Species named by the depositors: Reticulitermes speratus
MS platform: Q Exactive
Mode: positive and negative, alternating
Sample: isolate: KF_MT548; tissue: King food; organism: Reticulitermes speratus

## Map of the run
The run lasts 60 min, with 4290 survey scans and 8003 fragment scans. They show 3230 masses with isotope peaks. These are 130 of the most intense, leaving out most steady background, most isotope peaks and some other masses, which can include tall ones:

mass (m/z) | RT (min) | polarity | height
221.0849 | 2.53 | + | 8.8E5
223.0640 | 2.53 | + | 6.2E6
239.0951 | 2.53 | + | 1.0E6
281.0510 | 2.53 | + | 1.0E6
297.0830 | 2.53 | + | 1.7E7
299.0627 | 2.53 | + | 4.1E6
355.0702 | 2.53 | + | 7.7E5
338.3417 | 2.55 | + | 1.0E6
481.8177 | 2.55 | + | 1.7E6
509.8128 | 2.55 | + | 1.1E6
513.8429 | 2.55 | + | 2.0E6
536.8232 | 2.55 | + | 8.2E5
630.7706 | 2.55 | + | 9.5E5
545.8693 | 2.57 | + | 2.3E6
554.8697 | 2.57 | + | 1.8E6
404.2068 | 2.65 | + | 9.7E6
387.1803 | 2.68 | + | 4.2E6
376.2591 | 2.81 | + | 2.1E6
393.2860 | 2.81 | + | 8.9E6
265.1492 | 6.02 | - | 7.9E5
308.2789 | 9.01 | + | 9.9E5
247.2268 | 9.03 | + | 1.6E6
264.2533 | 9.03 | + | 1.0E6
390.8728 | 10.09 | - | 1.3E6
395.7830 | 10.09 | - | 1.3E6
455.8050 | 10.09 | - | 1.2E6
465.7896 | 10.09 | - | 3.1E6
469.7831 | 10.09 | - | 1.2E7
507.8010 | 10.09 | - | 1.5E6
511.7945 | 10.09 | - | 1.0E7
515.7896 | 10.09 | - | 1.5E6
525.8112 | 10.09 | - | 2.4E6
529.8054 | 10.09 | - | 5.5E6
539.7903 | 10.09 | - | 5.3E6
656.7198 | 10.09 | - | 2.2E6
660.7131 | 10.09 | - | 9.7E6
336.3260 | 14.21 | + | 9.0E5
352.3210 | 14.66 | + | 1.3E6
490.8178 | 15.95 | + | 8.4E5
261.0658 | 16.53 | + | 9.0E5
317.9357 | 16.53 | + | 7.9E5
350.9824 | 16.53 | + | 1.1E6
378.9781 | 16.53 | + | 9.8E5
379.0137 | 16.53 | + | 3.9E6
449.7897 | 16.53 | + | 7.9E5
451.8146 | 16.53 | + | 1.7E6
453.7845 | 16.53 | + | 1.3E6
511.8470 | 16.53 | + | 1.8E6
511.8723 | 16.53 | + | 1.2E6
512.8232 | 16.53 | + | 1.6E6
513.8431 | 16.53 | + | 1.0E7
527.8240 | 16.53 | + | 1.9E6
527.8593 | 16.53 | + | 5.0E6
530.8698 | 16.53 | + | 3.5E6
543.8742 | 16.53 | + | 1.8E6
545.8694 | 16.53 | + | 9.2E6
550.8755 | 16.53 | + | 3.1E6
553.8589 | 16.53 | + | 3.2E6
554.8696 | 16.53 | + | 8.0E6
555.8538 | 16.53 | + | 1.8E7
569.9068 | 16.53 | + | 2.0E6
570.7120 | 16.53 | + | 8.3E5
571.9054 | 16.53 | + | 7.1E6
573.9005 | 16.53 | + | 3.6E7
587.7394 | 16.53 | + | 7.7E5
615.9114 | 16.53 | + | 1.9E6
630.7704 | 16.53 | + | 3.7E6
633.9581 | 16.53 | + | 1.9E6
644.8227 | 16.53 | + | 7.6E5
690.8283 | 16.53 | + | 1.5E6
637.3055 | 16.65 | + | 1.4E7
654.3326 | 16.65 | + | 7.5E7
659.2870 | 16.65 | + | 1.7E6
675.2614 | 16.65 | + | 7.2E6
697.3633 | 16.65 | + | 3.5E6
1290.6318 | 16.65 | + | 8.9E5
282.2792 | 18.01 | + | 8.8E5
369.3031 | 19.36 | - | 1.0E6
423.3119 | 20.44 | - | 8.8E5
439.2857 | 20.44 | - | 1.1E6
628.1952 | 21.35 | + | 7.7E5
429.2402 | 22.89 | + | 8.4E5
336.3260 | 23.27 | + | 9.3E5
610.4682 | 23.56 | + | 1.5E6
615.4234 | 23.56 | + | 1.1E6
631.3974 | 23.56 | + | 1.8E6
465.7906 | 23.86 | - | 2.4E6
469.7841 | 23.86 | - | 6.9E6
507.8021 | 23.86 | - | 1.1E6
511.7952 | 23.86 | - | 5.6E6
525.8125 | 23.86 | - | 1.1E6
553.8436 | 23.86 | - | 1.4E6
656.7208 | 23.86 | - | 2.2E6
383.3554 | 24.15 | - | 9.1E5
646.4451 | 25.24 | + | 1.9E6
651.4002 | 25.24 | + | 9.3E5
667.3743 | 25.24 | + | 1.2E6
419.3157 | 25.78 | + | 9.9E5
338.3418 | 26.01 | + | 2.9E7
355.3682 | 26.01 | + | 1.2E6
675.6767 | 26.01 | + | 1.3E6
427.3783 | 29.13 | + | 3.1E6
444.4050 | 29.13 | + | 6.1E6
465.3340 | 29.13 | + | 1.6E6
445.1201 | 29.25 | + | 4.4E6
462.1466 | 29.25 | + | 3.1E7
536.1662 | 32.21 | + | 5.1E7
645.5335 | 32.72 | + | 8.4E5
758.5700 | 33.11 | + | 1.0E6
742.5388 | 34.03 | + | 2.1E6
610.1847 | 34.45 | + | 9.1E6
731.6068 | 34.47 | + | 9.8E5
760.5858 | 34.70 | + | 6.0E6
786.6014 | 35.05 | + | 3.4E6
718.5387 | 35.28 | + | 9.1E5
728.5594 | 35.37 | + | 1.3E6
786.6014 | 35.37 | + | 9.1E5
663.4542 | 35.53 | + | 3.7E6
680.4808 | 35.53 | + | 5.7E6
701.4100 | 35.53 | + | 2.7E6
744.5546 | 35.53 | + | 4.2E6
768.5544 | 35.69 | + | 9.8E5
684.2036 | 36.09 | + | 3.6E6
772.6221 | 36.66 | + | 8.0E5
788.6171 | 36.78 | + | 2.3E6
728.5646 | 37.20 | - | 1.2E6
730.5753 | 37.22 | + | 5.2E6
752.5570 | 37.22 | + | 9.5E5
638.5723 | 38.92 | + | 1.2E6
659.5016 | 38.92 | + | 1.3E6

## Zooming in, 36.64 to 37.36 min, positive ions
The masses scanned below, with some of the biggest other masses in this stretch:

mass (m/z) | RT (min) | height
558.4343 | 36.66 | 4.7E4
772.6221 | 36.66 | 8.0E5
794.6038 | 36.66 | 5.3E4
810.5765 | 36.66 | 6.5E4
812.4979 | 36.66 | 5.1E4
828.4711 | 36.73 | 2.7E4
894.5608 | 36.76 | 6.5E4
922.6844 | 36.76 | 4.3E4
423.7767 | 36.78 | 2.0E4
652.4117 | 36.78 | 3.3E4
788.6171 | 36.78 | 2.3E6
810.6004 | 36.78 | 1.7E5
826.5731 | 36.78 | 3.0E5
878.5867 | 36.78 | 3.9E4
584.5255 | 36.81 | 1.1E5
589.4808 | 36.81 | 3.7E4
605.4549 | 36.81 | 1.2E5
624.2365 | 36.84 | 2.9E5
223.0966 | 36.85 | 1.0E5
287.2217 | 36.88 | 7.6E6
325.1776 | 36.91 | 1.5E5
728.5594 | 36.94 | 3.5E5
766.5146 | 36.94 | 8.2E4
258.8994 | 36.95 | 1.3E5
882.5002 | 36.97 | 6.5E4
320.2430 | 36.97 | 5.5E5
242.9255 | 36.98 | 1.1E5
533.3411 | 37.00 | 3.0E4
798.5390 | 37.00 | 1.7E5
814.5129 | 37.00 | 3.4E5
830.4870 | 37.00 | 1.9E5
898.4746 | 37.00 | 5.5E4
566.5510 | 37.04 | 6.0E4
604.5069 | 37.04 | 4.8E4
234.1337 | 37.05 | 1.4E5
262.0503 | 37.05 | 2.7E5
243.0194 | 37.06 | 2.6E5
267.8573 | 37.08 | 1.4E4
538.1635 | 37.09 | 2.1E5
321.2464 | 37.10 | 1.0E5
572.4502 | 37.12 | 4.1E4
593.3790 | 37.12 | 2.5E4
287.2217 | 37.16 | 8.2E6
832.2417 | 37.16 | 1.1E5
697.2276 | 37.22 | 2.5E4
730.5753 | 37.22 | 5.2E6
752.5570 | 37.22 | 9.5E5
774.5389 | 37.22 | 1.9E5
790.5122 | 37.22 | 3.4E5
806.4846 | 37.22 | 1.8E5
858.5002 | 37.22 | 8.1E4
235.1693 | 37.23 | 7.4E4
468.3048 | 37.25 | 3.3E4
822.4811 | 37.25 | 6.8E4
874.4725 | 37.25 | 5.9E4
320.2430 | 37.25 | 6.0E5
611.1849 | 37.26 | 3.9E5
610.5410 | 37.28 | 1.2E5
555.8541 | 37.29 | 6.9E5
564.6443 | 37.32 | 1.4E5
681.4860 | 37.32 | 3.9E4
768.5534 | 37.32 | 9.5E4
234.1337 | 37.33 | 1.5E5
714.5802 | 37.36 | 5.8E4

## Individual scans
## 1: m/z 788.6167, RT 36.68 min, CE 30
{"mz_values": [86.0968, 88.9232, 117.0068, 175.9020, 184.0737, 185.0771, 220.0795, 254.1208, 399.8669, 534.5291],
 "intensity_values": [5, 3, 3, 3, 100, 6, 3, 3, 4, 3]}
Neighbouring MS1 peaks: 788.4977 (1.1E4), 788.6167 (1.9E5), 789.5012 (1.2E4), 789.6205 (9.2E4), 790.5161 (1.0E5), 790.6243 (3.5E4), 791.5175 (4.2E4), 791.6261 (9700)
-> PC 36:1, C44H86NO8P, [M+H]+; phosphatidylcholine by its class-specific fragments.
Fragment ions: m/z 86.0968 C5H12N+ | m/z 184.0737 C5H15NO4P+

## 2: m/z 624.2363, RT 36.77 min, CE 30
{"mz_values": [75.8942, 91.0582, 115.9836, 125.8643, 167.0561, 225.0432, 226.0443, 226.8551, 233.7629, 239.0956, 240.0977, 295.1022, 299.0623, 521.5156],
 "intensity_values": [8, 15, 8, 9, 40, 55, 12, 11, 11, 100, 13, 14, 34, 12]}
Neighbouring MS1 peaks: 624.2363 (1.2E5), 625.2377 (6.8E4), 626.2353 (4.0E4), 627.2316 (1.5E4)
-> Likely siloxane background ion.

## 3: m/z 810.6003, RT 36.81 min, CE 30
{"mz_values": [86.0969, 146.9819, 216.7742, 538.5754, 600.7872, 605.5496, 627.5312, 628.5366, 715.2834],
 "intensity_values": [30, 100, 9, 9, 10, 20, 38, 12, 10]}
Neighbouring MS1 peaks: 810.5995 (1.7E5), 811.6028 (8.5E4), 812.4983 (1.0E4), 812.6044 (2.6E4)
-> Elutes with scan 1, and together they fit one molecule, C44H86NO8P, as [M+H]+ there and [M+Na]+ here. Going by this scan only: Tentative composition C46H85NO8P+.

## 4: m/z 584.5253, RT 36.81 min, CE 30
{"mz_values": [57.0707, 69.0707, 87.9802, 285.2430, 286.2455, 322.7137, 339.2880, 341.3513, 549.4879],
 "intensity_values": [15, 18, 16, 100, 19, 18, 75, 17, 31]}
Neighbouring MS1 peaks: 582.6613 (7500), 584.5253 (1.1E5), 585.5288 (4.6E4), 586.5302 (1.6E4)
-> C35H70NO5+; most likely C35H66O5 as [M+NH4]+. No structure assigned. Likely class: Glycerolipids. This scan alone may not settle the call.
Fragment ions: m/z 57.0707 C4H9+ | m/z 69.0707 C5H9+ | m/z 285.2430 C17H33O3+ | m/z 549.4879 C35H65O4+ (loss of H2O + NH3)

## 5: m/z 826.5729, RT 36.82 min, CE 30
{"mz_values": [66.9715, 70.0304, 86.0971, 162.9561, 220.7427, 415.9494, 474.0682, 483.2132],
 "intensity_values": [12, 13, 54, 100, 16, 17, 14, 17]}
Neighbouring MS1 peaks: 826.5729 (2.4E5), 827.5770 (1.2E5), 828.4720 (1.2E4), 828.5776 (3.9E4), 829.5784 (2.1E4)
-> Comes out with scan 1, and together they fit one molecule, C44H86NO8P, as [M+H]+ there and [M+K]+ here. Likely the lipid PC 36:1 (C44H86NO8P, [M+K]+). Another ion of the same compound would help confirm this.
Fragment ions: m/z 86.0971 C5H12N+ | m/z 162.9561 C2H5KO4P+

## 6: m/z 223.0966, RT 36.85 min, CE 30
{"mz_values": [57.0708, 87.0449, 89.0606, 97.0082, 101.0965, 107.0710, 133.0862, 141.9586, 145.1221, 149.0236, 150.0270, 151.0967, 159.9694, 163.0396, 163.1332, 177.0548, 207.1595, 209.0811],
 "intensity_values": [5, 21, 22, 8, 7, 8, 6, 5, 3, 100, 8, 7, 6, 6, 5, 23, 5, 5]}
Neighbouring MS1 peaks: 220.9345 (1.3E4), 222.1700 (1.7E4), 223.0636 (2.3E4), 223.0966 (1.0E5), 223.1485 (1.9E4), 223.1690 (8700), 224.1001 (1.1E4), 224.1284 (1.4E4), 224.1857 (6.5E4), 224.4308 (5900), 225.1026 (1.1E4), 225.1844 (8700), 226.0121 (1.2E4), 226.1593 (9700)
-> Likely Diethyl phthalate, CCOC(=O)c1ccccc1C(=O)OCC (C12H14O4, [M+H]+).
Fragment ions: m/z 57.0708 C4H9+ | m/z 87.0449 C4H7O2+ | m/z 89.0606 C4H9O2+ | m/z 107.0710 C4H11O3+ | m/z 149.0236 C8H5O3+ (loss of C4H10O) | m/z 163.0396 C9H7O3+ (loss of C3H8O) | m/z 177.0548 C10H9O3+ (loss of C2H6O) | m/z 209.0811 C11H13O4+ (loss of CH2)
Candidates for C12H14O4 [M+H]+, with the chance of each: Diethyl phthalate, CCOC(=O)c1ccccc1C(=O)OCC: 0.85 | none of these: 0.15

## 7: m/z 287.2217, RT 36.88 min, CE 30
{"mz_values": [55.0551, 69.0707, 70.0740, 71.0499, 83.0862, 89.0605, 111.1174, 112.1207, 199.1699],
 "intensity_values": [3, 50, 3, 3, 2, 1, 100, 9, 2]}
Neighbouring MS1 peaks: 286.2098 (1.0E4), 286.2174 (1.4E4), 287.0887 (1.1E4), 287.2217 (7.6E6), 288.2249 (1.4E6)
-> [M+H]+, C16H30O4, CC(C)C(=O)OCC(C)(C)C(OC(=O)C(C)C)C(C)C, 2,2,4-Trimethyl-1,3-pentadienol diisobutyrate [level 2]. Compound class: Organic acids and derivatives / Carboxylic acids and derivatives.
Fragment ions: m/z 55.0551 C4H7+ | m/z 69.0707 C5H9+ | m/z 71.0499 C4H7O+ | m/z 111.1174 C8H15+

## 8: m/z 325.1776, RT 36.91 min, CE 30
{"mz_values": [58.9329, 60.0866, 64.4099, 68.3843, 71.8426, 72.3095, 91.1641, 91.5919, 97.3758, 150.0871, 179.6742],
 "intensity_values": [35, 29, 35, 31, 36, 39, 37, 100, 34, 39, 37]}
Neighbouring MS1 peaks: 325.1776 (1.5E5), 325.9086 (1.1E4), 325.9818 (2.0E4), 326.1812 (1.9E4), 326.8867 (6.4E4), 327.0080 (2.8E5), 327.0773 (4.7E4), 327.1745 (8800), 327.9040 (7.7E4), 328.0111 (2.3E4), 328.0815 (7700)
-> Composition C16H30KO4+; not identified further. Another ion of the same compound would help confirm this. Much of the strong signal is not assigned to this ion.

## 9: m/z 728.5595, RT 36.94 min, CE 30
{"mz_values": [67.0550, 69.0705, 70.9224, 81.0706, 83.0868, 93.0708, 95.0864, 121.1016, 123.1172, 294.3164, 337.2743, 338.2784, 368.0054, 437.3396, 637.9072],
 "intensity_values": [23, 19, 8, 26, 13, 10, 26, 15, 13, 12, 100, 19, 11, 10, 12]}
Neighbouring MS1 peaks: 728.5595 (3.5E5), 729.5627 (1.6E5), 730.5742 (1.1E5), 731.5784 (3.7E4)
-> Composition C41H79NO7P+; not identified further.
Fragment ions: m/z 67.0550 C5H7+ | m/z 69.0705 C5H9+ | m/z 81.0706 C6H9+ | m/z 93.0708 C7H9+ | m/z 95.0864 C7H11+ | m/z 121.1016 C9H13+ | m/z 123.1172 C9H15+ | m/z 294.3164 C20H40N+ | m/z 337.2743 C21H37O3+ | m/z 437.3396 C23H50O5P+

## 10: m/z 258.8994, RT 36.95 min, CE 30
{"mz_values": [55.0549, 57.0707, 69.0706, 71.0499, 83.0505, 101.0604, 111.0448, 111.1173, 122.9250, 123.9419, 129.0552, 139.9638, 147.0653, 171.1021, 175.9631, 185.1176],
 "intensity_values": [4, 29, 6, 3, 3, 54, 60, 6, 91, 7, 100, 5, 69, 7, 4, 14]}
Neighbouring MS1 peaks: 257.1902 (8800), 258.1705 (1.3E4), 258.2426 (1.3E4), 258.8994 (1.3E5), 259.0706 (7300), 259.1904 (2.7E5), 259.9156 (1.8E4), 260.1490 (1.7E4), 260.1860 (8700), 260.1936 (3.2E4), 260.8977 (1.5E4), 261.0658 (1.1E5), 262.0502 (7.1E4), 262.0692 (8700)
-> Not annotated. The spectrum may be mixed.

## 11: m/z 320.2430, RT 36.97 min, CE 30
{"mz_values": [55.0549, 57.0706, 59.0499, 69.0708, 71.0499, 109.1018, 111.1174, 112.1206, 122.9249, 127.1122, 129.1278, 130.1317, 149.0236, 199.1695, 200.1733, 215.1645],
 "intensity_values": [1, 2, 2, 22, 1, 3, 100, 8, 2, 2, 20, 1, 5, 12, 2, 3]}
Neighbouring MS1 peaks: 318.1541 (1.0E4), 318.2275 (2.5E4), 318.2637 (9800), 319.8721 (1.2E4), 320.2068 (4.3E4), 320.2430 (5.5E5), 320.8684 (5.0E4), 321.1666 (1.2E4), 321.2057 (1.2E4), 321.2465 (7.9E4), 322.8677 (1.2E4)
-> C16H34NO5+; most likely C16H30O5 as [M+NH4]+. No structure assigned.
Fragment ions: m/z 69.0708 C5H9+ | m/z 111.1174 C8H15+ | m/z 129.1278 C8H17O+ | m/z 199.1695 C12H23O2+

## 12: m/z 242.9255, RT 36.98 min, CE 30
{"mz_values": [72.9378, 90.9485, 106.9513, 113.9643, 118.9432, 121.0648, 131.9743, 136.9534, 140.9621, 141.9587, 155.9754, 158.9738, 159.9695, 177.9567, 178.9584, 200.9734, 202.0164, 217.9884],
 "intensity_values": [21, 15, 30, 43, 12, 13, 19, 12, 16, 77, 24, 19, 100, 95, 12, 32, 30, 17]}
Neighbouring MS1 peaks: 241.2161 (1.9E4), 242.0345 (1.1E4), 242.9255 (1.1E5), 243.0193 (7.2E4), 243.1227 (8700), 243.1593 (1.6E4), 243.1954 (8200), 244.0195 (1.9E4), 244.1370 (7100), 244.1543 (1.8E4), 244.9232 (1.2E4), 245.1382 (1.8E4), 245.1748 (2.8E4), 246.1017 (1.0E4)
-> Likely inorganic or metal-containing ion.

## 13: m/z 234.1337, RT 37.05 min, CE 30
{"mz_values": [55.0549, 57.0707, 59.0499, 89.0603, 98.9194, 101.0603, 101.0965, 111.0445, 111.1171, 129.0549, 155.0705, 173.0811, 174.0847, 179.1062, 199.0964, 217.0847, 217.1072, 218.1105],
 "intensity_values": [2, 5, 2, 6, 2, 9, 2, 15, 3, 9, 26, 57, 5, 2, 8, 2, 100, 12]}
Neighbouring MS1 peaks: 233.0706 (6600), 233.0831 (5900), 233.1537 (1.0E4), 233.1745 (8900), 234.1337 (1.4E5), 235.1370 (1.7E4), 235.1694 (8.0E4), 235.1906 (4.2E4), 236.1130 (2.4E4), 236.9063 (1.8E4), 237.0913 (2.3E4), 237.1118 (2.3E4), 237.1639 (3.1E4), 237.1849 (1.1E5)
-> Composition C10H20NO5+; not identified further.
Fragment ions: m/z 57.0707 C4H9+ | m/z 89.0603 C4H9O2+ | m/z 101.0603 C5H9O2+ | m/z 111.0445 C6H7O2+ | m/z 129.0549 C6H9O3+ | m/z 155.0705 C8H11O3+ | m/z 173.0811 C8H13O4+ (loss of C2H7NO) | m/z 199.0964 C10H15O4+ (loss of H2O + NH3) | m/z 217.1072 C10H17O5+ (loss of NH3)

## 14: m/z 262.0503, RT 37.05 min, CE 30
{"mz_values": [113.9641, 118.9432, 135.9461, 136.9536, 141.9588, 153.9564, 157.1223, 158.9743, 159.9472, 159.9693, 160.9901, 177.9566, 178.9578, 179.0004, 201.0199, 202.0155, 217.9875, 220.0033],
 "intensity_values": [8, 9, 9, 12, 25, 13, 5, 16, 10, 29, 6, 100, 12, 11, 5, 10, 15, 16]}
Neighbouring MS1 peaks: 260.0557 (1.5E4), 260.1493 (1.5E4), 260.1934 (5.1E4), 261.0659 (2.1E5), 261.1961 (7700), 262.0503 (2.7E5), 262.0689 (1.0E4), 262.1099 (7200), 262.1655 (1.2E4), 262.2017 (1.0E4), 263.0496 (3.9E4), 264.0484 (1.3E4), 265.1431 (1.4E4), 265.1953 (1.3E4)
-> Likely iron adduct ion: FeC9H18O5+.

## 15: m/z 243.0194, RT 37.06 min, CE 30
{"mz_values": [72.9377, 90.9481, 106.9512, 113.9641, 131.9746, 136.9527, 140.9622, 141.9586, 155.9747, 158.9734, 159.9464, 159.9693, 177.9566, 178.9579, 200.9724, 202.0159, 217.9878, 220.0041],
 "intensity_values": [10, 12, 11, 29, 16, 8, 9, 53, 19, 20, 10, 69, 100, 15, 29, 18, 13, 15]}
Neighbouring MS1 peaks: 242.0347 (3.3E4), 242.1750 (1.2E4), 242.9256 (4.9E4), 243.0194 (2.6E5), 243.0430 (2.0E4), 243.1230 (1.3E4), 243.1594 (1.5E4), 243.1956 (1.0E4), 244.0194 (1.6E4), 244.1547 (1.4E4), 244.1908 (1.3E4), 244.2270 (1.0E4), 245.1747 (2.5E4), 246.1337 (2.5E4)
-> Likely inorganic or metal-containing ion.

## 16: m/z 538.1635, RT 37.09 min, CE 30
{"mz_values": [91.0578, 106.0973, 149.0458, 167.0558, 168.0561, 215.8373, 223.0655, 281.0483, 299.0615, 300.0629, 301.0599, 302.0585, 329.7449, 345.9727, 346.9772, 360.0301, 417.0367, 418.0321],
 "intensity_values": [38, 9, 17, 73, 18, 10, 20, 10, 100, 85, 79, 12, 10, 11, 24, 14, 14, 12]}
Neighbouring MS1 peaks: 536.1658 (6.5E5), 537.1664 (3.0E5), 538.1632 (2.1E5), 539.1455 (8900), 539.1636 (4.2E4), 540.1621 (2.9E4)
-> No confident match or formula.

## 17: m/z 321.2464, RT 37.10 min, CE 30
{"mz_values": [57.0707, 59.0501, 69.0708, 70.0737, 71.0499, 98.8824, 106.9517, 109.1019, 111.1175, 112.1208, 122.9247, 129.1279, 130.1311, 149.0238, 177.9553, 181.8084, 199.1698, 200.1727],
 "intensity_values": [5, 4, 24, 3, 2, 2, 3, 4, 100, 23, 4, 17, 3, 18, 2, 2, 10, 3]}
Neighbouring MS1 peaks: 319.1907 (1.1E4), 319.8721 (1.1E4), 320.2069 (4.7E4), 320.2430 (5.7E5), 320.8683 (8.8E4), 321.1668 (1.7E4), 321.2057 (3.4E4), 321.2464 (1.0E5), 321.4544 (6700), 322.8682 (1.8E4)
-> Tentative composition C16H34NO5+. What was isolated is the M+1 isotope of that ion. The spectrum may be mixed.

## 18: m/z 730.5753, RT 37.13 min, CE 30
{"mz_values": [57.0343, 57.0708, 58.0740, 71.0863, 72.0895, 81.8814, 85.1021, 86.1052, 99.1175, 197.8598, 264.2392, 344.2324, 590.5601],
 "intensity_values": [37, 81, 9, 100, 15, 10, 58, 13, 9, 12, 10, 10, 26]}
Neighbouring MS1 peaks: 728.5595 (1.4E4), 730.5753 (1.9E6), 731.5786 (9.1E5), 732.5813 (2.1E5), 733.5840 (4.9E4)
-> Tentative composition C41H81NO7P+.
Fragment ions: m/z 57.0343 C3H5O+ | m/z 57.0708 C4H9+ | m/z 71.0863 C5H11+ | m/z 85.1021 C6H13+ | m/z 99.1175 C7H15+

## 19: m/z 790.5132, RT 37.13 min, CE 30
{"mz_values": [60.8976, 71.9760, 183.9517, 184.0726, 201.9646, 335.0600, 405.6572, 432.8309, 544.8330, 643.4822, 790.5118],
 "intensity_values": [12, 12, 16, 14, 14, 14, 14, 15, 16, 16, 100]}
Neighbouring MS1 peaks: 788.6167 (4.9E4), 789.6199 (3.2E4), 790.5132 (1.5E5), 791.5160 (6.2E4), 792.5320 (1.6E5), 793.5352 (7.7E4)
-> Tentative composition C41H79KNNaO7P+. Another ion of the same compound would help confirm this.

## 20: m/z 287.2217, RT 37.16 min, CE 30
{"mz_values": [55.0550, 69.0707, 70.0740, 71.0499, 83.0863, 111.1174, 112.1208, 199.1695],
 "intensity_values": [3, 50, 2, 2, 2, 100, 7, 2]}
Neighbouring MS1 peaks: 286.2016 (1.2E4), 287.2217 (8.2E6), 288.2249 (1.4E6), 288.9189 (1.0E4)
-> [M+H]+ of C16H30O4: 2,2,4-Trimethyl-1,3-pentadienol diisobutyrate, CC(C)C(=O)OCC(C)(C)C(OC(=O)C(C)C)C(C)C. Likely class: Carboxylic acids and derivatives.
Fragment ions: m/z 69.0707 C5H9+ | m/z 111.1174 C8H15+
Candidates for C16H30O4 [M+H]+, with the chance of each: 2,2,4-Trimethyl-1,3-pentadienol diisobutyrate, CC(C)C(=O)OCC(C)(C)C(OC(=O)C(C)C)C(C)C: 0.93 | none of these: 0.07

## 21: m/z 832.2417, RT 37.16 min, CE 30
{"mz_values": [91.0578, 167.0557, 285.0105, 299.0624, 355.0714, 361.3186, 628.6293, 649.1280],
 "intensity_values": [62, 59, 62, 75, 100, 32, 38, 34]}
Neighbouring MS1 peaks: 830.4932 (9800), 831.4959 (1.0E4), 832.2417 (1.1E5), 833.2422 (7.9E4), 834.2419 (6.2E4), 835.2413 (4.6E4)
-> Likely siloxane background ion.

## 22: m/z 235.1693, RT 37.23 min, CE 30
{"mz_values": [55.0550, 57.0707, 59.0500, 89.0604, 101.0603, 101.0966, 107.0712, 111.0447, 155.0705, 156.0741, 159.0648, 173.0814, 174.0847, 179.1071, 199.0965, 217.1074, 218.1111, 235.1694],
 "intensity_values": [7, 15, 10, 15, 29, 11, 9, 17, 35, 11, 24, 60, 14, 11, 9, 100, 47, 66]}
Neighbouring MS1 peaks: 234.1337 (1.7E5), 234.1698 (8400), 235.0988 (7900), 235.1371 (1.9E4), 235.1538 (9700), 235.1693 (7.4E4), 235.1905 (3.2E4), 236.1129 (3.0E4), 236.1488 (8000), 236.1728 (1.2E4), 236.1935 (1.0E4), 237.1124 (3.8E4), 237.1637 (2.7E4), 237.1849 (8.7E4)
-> Tentative composition C15H23O2+. This spectrum alone may not be enough to confirm it. Much of the strong signal is not assigned to this ion.

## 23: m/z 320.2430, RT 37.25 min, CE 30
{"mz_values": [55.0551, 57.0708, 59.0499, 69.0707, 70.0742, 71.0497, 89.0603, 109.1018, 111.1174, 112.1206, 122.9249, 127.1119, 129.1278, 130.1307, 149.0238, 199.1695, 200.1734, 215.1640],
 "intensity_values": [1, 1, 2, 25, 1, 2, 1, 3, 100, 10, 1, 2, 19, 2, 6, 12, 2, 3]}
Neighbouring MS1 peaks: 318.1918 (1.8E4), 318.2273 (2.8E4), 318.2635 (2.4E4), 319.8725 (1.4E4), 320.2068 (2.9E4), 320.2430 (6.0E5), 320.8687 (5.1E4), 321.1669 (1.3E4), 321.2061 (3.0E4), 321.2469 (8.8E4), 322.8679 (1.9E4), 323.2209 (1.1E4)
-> C16H34NO5+; most likely C16H30O5 as [M+NH4]+. No structure assigned.
Fragment ions: m/z 69.0707 C5H9+ | m/z 111.1174 C8H15+ | m/z 129.1278 C8H17O+ | m/z 199.1695 C12H23O2+

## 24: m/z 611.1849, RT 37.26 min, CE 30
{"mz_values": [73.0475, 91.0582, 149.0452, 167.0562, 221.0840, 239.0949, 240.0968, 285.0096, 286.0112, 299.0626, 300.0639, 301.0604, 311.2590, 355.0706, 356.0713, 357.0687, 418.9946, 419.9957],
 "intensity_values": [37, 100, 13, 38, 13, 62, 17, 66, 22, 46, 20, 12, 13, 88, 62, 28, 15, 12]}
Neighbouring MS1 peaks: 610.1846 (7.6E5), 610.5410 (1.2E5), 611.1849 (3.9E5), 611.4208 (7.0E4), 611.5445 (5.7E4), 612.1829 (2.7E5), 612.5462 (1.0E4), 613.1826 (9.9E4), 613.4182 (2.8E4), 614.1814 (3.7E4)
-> Not annotated.

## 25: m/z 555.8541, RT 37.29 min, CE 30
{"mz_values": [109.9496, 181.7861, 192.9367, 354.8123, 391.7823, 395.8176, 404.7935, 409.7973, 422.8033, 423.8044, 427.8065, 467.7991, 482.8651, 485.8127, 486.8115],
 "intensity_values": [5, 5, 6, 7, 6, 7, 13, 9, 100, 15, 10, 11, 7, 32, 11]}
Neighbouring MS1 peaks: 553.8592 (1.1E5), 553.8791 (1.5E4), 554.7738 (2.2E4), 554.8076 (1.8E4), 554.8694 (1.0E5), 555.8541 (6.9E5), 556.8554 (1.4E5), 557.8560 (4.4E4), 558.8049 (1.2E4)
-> Likely inorganic or metal-containing ion.

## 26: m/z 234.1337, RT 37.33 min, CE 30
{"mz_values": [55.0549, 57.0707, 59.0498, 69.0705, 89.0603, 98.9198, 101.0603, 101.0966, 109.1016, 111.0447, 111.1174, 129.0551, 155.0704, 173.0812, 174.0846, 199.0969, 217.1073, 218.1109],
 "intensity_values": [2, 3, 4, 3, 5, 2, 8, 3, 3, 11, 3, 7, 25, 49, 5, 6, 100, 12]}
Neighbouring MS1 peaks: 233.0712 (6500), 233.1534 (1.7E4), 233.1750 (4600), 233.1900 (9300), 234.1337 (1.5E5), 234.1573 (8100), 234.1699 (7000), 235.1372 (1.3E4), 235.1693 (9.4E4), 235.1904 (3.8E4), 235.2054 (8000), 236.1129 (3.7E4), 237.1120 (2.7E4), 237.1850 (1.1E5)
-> Composition C10H20NO5+; not identified further.
Fragment ions: m/z 89.0603 C4H9O2+ | m/z 101.0603 C5H9O2+ | m/z 111.0447 C6H7O2+ | m/z 129.0551 C6H9O3+ | m/z 155.0704 C8H11O3+ | m/z 173.0812 C8H13O4+ (loss of C2H7NO) | m/z 199.0969 C10H15O4+ (loss of H2O + NH3) | m/z 217.1073 C10H17O5+ (loss of NH3)

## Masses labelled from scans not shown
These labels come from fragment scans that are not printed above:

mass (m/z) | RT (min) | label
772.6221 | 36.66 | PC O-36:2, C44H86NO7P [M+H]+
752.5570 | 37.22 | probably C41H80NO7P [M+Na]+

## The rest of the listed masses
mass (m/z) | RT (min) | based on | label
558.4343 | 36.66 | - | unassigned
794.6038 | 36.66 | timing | probably [M+Na]+ of the molecule that gives 772.6221 (PC O-36:2)
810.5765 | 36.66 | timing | probably [M+K]+ of the molecule that gives 772.6221 (PC O-36:2)
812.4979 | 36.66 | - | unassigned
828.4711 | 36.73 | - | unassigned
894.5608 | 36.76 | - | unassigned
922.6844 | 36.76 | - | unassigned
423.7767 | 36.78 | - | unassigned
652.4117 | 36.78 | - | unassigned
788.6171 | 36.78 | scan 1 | PC 36:1, C44H86NO8P [M+H]+
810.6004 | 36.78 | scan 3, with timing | tentatively C46H85NO8P+, though it may just be [M+Na]+ of the molecule that gives 788.6171 (PC 36:1)
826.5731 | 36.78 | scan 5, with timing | probably [M+K]+ of the molecule that gives 788.6171 (PC 36:1)
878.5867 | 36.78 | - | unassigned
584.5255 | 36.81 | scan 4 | probably C35H66O5 [M+NH4]+
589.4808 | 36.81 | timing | probably [M+Na]+ of the molecule that gives 584.5255 (C35H66O5)
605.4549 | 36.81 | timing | probably [M+K]+ of the molecule that gives 584.5255 (C35H66O5)
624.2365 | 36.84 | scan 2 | probably a siloxane background ion
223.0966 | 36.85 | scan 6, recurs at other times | likely Diethyl phthalate, C12H14O4 [M+H]+, usually a lab contaminant (perhaps background, or a peak's tail)
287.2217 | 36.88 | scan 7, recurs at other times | putatively 2,2,4-Trimethyl-1,3-pentadienol diisobutyrate, C16H30O4 [M+H]+, usually a lab contaminant (perhaps background, or a peak's tail)
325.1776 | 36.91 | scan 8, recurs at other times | probably C16H30KO4+ (the spectrum may be mixed) (perhaps background, or a peak's tail)
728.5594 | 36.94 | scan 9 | C41H79NO7P+
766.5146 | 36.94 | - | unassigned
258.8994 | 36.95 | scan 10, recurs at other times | unassigned (perhaps background, or a peak's tail)
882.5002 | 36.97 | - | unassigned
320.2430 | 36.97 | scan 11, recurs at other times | probably C16H30O5 [M+NH4]+ (perhaps background, or a peak's tail)
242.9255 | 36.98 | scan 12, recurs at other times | probably an inorganic or metal-containing ion (perhaps background, or a peak's tail)
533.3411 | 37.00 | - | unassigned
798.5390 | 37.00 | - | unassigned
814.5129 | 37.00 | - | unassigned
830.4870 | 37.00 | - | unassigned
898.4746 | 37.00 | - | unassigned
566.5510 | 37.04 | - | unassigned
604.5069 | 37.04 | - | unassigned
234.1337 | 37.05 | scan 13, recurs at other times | C10H20NO5+ (perhaps background, or a peak's tail)
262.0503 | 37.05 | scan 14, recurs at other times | probably an iron adduct ion (perhaps background, or a peak's tail)
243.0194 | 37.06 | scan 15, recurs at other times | probably an inorganic or metal-containing ion (perhaps background, or a peak's tail)
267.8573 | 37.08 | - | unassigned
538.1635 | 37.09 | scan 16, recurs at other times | unassigned (perhaps background, or a peak's tail)
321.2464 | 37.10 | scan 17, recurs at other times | perhaps an isotope peak of C16H34NO5+ (perhaps background, or a peak's tail)
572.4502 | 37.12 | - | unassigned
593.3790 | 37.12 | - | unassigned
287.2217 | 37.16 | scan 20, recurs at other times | 2,2,4-Trimethyl-1,3-pentadienol diisobutyrate, C16H30O4 [M+H]+, usually a lab contaminant (perhaps background, or a peak's tail)
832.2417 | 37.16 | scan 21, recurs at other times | probably a siloxane background ion (perhaps background, or a peak's tail)
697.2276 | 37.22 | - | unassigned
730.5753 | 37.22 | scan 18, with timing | probably [M+H]+ of the molecule that gives 752.5570 (C41H80NO7P)
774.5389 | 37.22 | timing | probably [M+2Na-H]+ of the molecule that gives 752.5570 (C41H80NO7P)
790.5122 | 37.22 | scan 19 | tentatively C41H79KNNaO7P+
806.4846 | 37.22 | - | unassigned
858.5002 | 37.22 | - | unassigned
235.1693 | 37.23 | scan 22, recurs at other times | tentatively C15H23O2+ (the spectrum may be mixed) (perhaps background, or a peak's tail)
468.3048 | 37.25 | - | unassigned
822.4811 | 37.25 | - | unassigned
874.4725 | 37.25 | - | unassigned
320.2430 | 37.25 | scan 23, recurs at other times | probably C16H30O5 [M+NH4]+ (perhaps background, or a peak's tail)
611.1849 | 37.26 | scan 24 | unassigned
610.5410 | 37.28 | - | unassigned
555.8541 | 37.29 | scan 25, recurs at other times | probably an inorganic or metal-containing ion (perhaps background, or a peak's tail)
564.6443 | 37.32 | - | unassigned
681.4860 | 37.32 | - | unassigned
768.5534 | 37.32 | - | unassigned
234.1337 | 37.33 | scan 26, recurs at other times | C10H20NO5+ (perhaps background, or a peak's tail)
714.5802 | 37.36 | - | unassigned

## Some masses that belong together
- At 36.66 min, 3 masses probably come from one molecule, PC O-36:2 (C44H86NO7P): 772.6221 [M+H]+, 794.6038 [M+Na]+ and 810.5765 [M+K]+.
- At 36.78 min, 2 masses probably come from one molecule, PC 36:1 (C44H86NO8P): 788.6171 [M+H]+ and 826.5731 [M+K]+.
- At 36.81 min, 3 masses probably come from one molecule, C35H66O5: 584.5255 [M+NH4]+, 589.4808 [M+Na]+ and 605.4549 [M+K]+.
- At 37.22 min, 3 masses probably come from one molecule, C41H80NO7P: 752.5570 [M+Na]+, 730.5753 [M+H]+ and 774.5389 [M+2Na-H]+.